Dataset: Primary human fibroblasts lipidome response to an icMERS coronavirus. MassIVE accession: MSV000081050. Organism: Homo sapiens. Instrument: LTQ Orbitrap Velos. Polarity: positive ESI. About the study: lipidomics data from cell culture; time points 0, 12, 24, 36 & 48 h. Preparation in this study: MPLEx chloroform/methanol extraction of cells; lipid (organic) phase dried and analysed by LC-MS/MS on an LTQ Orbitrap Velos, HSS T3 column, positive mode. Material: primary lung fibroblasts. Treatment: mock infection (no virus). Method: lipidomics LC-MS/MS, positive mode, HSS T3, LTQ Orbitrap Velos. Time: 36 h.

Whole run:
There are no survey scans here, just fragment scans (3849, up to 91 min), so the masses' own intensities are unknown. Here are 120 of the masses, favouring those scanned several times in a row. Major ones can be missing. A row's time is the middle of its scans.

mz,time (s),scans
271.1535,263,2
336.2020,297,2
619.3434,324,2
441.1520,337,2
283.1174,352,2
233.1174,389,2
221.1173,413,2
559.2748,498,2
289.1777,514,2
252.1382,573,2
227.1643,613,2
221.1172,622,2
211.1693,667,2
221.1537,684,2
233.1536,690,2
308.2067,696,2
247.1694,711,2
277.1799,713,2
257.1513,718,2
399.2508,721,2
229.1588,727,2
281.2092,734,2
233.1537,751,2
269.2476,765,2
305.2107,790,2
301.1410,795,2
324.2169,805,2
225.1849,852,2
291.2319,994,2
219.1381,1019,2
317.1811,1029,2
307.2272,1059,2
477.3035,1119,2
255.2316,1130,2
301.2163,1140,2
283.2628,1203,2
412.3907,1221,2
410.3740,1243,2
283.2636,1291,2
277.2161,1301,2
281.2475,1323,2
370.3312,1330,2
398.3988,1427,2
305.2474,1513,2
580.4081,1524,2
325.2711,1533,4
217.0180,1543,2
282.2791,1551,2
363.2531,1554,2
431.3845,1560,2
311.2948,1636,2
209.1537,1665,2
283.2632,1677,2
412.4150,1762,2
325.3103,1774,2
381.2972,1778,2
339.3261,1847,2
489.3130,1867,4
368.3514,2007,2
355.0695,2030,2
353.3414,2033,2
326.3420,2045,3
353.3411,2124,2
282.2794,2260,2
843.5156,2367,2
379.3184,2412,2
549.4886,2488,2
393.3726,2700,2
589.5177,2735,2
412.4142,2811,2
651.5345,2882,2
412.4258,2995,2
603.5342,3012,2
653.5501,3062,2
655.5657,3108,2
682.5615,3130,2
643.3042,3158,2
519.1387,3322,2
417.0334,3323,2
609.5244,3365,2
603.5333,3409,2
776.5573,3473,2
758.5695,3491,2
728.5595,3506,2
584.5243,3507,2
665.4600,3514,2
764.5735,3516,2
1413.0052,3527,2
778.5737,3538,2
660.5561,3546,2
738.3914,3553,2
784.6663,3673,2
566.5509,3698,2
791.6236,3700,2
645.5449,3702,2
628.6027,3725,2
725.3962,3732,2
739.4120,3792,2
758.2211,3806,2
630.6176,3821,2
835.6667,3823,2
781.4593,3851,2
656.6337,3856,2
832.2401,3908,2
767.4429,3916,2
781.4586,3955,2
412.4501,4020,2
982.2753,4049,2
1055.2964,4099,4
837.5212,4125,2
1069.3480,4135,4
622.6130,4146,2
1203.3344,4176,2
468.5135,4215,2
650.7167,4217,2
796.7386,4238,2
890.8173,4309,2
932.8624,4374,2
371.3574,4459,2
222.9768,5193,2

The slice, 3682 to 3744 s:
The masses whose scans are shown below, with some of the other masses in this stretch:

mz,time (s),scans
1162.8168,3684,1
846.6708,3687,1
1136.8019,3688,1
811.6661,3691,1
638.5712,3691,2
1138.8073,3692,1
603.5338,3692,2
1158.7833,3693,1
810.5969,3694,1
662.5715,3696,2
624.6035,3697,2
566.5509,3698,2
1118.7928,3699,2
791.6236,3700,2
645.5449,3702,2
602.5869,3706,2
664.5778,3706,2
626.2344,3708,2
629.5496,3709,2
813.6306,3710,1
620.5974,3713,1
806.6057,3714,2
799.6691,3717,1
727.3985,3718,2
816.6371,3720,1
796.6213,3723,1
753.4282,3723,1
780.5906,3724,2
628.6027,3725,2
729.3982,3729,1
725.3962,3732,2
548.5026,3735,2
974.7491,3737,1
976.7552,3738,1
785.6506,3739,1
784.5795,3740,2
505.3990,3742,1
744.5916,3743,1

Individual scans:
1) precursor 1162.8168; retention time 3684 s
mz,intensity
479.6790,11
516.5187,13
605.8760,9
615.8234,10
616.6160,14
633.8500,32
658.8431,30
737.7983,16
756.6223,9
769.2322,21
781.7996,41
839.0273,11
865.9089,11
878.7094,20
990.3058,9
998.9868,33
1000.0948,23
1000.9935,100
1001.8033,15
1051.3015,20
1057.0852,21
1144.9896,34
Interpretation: Tentative composition C59H108N11O12+.

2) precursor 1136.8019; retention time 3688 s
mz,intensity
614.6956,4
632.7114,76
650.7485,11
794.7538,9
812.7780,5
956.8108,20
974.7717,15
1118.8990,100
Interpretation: Tentative composition C60H114NO18+. Another ion of the same compound would help confirm this.

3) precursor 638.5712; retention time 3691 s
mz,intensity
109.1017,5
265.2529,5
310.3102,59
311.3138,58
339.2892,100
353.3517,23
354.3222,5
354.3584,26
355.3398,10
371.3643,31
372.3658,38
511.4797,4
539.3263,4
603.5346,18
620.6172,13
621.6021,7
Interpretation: Tentative composition C39H76NO5+.

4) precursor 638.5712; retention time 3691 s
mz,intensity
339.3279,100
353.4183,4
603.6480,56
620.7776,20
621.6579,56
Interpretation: Tentative composition C39H76NO5+. A better scan would help confirm this. Much of the strong signal is not assigned to this ion.

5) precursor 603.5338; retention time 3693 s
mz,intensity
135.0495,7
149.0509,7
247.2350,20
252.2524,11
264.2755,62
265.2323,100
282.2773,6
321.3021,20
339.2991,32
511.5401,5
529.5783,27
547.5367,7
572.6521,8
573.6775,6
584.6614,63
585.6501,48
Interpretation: The ion is C39H71O4+. A better scan would help confirm this. Much of the strong signal is not assigned to this ion.

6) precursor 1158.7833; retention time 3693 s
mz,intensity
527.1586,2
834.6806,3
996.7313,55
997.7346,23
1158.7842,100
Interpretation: Tentatively CCCCCCCCCCCCCC=CC(O)C(COC1OC(CO)C(O)C(OC2OC(CO)C(O)C(O)C2O)C1OC1OC(CO)C(O)C(O)C1O)NC(=O)CCCCCCCCCCCCCCCCCCCCCCC or a related isomer (C60H113NO18, [M+Na]+). Estimated probability 0.52.
Peaks: 1158.7842 C60H113NNaO18+ (precursor); 996.7313 C54H103NNaO13+
Structure candidates for C60H113NO18 [M+Na]+, most likely first: CCCCCCCCCCCCCC=CC(O)C(COC1OC(CO)C(O)C(OC2OC(CO)C(O)C(O)C2O)C1OC1OC(CO)C(O)C(O)C1O)NC(=O)CCCCCCCCCCCCCCCCCCCCCCC: 0.33; CCCCCCCCCCCCCC=CC(O)C(COC1OC(COC2OC(CO)C(OC3OC(CO)C(O)C(O)C3O)C(O)C2O)C(O)C(O)C1O)NC(=O)CCCCCCCCCCCCCCCCCCCCCCC: 0.09; CCCCCCCCCCCCCC=CC(O)C(COC1OC(CO)C(OC2OC(CO)C(OC3OC(CO)C(O)C(O)C3O)C(O)C2O)C(O)C1O)NC(=O)CCCCCCCCCCCCCCCCCCCCCCC: 0.07; iGb3Cer d18:1/24:0, CCCCCCCCCCCCCC=CC(O)C(COC1OC(CO)C(OC2OC(CO)C(O)C(OC3OC(CO)C(O)C(O)C3O)C2O)C(O)C1O)NC(=O)CCCCCCCCCCCCCCCCCCCCCCC: 0.05; not listed: 0.46

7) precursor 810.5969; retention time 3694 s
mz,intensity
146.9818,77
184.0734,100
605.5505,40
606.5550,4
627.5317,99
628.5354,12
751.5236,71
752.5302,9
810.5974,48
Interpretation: Likely the lipid PC 38:4 (C46H84NO8P, [M+H]+). A better scan would help confirm this. Estimated probability 0.71.
Peaks: 810.5974 C46H85NO8P+ (precursor); 751.5236 C43H76O8P+ loss of C3H9N; 627.5317 C41H71O4+; 605.5505 C39H73O4+; 184.0734 C5H15NO4P+

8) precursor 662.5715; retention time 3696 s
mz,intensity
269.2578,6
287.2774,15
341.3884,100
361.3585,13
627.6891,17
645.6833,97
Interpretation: Tentative composition C41H76NO5+. A better scan would help confirm this. Much of the strong signal is not assigned to this ion.

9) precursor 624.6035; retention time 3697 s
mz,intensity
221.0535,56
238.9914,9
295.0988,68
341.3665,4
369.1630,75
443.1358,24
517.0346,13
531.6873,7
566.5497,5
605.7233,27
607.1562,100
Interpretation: Likely siloxane background ion. A better scan would help confirm this. Estimated probability 0.93.

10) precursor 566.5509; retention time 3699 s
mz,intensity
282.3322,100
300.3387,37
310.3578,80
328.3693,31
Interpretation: The ion is C36H72NO3+. A better scan would help confirm this. Much of the strong signal is not assigned to this ion.

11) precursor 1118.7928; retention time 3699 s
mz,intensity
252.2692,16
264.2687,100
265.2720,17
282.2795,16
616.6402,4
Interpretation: Tentatively CCCCCCCCCCCCCC=CC(O)C(COC1OC(CO)C(OC2OC(CO)C(OC3OC(CO)C(O)C(O)C3O)C(O)C2O)C(O)C1O)NC(=O)CCCCCCCCCCCCCCCCCCCCCCC or a related isomer (C60H113NO18, [M+H-H2O]+). Estimated probability 0.53.
Peaks: 616.6402 C42H82NO+; 282.2795 C18H36NO+; 264.2687 C18H34N+; 252.2692 C17H34N+
Structure candidates for C60H113NO18 [M+H-H2O]+, most likely first: CCCCCCCCCCCCCC=CC(O)C(COC1OC(CO)C(OC2OC(CO)C(OC3OC(CO)C(O)C(O)C3O)C(O)C2O)C(O)C1O)NC(=O)CCCCCCCCCCCCCCCCCCCCCCC: 0.25; CCCCCCCCCCCCCC=CC(O)C(COC1OC(CO)C(O)C(OC2OC(CO)C(O)C(O)C2O)C1OC1OC(CO)C(O)C(O)C1O)NC(=O)CCCCCCCCCCCCCCCCCCCCCCC: 0.07; CCCCCCCCCCCCCC=CC(O)C(COC1OC(COC2OC(CO)C(OC3OC(CO)C(O)C(O)C3O)C(O)C2O)C(O)C(O)C1O)NC(=O)CCCCCCCCCCCCCCCCCCCCCCC: 0.06; iGb3Cer d18:1/24:0, CCCCCCCCCCCCCC=CC(O)C(COC1OC(CO)C(OC2OC(CO)C(O)C(OC3OC(CO)C(O)C(O)C3O)C2O)C(O)C1O)NC(=O)CCCCCCCCCCCCCCCCCCCCCCC: 0.06; not listed: 0.56

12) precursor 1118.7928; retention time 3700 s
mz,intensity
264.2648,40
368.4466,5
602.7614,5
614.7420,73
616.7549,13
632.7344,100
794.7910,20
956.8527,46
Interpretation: Tentative composition C60H112NO17+. Much of the strong signal is not assigned to this ion.

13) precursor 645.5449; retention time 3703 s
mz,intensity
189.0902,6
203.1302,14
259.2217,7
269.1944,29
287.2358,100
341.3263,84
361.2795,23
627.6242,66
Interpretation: Tentative composition C41H73O5+. Much of the strong signal is not assigned to this ion.

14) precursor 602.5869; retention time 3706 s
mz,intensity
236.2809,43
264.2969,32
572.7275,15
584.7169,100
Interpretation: The ion is C40H76NO2+. A better scan would help confirm this. Much of the strong signal is not assigned to this ion.

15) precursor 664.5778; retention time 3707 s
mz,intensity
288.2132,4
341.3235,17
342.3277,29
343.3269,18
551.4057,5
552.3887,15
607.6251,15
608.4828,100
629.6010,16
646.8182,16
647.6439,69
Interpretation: Tentative composition C41H76NO5+. What was isolated is the M+2 isotope of that ion.

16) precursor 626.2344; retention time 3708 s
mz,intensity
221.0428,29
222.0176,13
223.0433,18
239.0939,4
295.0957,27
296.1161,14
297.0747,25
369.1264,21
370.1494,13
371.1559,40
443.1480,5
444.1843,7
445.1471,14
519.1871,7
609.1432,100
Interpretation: Likely siloxane background ion. A better scan would help confirm this. Estimated probability 0.93.

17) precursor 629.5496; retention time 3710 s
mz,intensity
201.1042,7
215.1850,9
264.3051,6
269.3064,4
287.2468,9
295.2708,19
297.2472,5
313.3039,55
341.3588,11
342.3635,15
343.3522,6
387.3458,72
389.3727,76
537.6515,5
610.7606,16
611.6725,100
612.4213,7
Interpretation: Tentative composition C41H73O4+. Much of the strong signal is not assigned to this ion.

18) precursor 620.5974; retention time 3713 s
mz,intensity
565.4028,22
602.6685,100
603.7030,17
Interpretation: Likely inorganic or metal-containing ion. Estimated probability 0.65.

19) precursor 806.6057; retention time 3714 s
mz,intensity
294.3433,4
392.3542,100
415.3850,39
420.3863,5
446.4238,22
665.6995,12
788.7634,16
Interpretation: Tentative composition C47H85NO7P+.

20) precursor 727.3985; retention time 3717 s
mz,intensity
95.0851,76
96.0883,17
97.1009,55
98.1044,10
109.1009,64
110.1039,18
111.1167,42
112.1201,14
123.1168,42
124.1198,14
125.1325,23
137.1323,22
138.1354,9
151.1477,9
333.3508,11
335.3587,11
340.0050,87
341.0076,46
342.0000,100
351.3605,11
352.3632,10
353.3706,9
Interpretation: Small ions: 151.1477 C11H19+, 137.1323 C10H17+, 125.1325 C9H17+, 123.1168 C9H15+, 111.1167 C8H15+, 109.1009 C8H13+, 97.1009 C7H13+, 95.0851 C7H11+. No confident formula. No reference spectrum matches.

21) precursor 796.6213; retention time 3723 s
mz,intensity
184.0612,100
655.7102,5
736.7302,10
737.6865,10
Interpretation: Tentative composition C46H87NO7P+. A better scan would help confirm this. Estimated probability 0.72.
Peaks: 184.0612 C8H10NO4+

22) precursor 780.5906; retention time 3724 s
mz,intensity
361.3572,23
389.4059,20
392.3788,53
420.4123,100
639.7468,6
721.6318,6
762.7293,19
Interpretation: The ion is C45H83NO7P+. A better scan would help confirm this. Much of the strong signal is not assigned to this ion.

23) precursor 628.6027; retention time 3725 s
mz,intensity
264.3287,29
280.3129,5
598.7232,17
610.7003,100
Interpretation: Likely inorganic or metal-containing ion. Estimated probability 0.80.

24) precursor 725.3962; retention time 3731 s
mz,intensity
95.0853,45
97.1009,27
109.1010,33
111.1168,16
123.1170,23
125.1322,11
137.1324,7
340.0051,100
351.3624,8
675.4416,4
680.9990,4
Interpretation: Small ions: 137.1324 C10H17+, 125.1322 C9H17+, 123.1170 C9H15+, 111.1168 C8H15+, 109.1010 C8H13+, 97.1009 C7H13+, 95.0853 C7H11+. No confident formula. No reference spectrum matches.

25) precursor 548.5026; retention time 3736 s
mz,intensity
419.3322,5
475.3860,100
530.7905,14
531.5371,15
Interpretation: Tentative composition C35H66NO3+. A better scan would help confirm this. Much of the strong signal is not assigned to this ion.

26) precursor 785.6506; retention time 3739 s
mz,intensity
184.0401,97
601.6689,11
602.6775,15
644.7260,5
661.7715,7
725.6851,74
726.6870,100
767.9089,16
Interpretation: Tentative composition C45H90N2O6P+. A better scan would help confirm this.

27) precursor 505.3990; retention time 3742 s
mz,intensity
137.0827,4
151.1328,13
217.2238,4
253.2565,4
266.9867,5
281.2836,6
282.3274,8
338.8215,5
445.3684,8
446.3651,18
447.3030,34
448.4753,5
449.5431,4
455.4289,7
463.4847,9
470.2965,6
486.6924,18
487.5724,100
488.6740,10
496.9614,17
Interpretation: Tentative composition C30H53N2O4+. A better scan would help confirm this. Much of the strong signal is not assigned to this ion.

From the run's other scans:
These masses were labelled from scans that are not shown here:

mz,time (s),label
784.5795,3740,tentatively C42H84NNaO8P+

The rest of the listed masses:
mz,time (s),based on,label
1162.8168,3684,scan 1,tentatively C59H108N11O12+
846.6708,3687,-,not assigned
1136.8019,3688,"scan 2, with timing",probably [M+H]+ of the molecule that gives 1158.7833 (C60H113NO18)
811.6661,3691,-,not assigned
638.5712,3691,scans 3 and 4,tentatively C39H76NO5+
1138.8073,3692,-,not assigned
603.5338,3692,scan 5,probably C39H71O4+ (the spectrum may be mixed)
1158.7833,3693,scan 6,"tentatively CCCCCCCCCCCCCC=CC(O)C(COC1OC(CO)C(O)C(OC2OC(CO)C(O)C(O)C2O)C1OC1OC(CO)C(O)C(O)C1O)NC(=O)CCCCCCCCCCCCCCCCCCCCCCC or an isomer, C60H113NO18 [M+Na]+"
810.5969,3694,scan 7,"likely PC 38:4, C46H84NO8P [M+H]+"
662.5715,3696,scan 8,tentatively C41H76NO5+ (the spectrum may be mixed)
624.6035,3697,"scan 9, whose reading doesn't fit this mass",not assigned
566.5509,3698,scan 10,probably C36H72NO3+ (the spectrum may be mixed)
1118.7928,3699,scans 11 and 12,"tentatively CCCCCCCCCCCCCC=CC(O)C(COC1OC(CO)C(OC2OC(CO)C(OC3OC(CO)C(O)C(O)C3O)C(O)C2O)C(O)C1O)NC(=O)CCCCCCCCCCCCCCCCCCCCCCC or an isomer, C60H113NO18 [M+H-H2O]+"
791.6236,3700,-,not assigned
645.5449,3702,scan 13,tentatively C41H73O5+ (the spectrum may be mixed)
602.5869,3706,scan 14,probably C40H76NO2+ (the spectrum may be mixed)
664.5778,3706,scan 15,perhaps an isotope peak of C41H76NO5+
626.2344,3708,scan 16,probably a siloxane background ion
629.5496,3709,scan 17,tentatively C41H73O4+ (the spectrum may be mixed)
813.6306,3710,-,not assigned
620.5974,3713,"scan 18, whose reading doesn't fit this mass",not assigned
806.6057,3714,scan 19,tentatively C47H85NO7P+
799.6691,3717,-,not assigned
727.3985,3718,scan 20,not assigned
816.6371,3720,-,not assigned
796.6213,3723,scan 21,tentatively C46H87NO7P+
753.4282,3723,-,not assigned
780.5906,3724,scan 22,probably C45H83NO7P+ (the spectrum may be mixed)
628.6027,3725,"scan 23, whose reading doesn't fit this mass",not assigned
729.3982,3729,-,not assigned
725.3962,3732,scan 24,not assigned
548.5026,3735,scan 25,tentatively C35H66NO3+ (the spectrum may be mixed)
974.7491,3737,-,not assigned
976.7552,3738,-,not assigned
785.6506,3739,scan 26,tentatively C45H90N2O6P+
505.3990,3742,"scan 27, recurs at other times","tentatively C30H53N2O4+ (the spectrum may be mixed) (perhaps background, or a peak's tail)"
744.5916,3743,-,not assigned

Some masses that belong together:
- At 3693 s, 2 masses probably come from one molecule, tentatively CCCCCCCCCCCCCC=CC(O)C(COC1OC(CO)C(O)C(OC2OC(CO)C(O)C(O)C2O)C1OC1OC(CO)C(O)C(O)C1O)NC(=O)CCCCCCCCCCCCCCCCCCCCCCC or an isomer (C60H113NO18): 1158.7833 [M+Na]+ and 1136.8019 [M+H]+.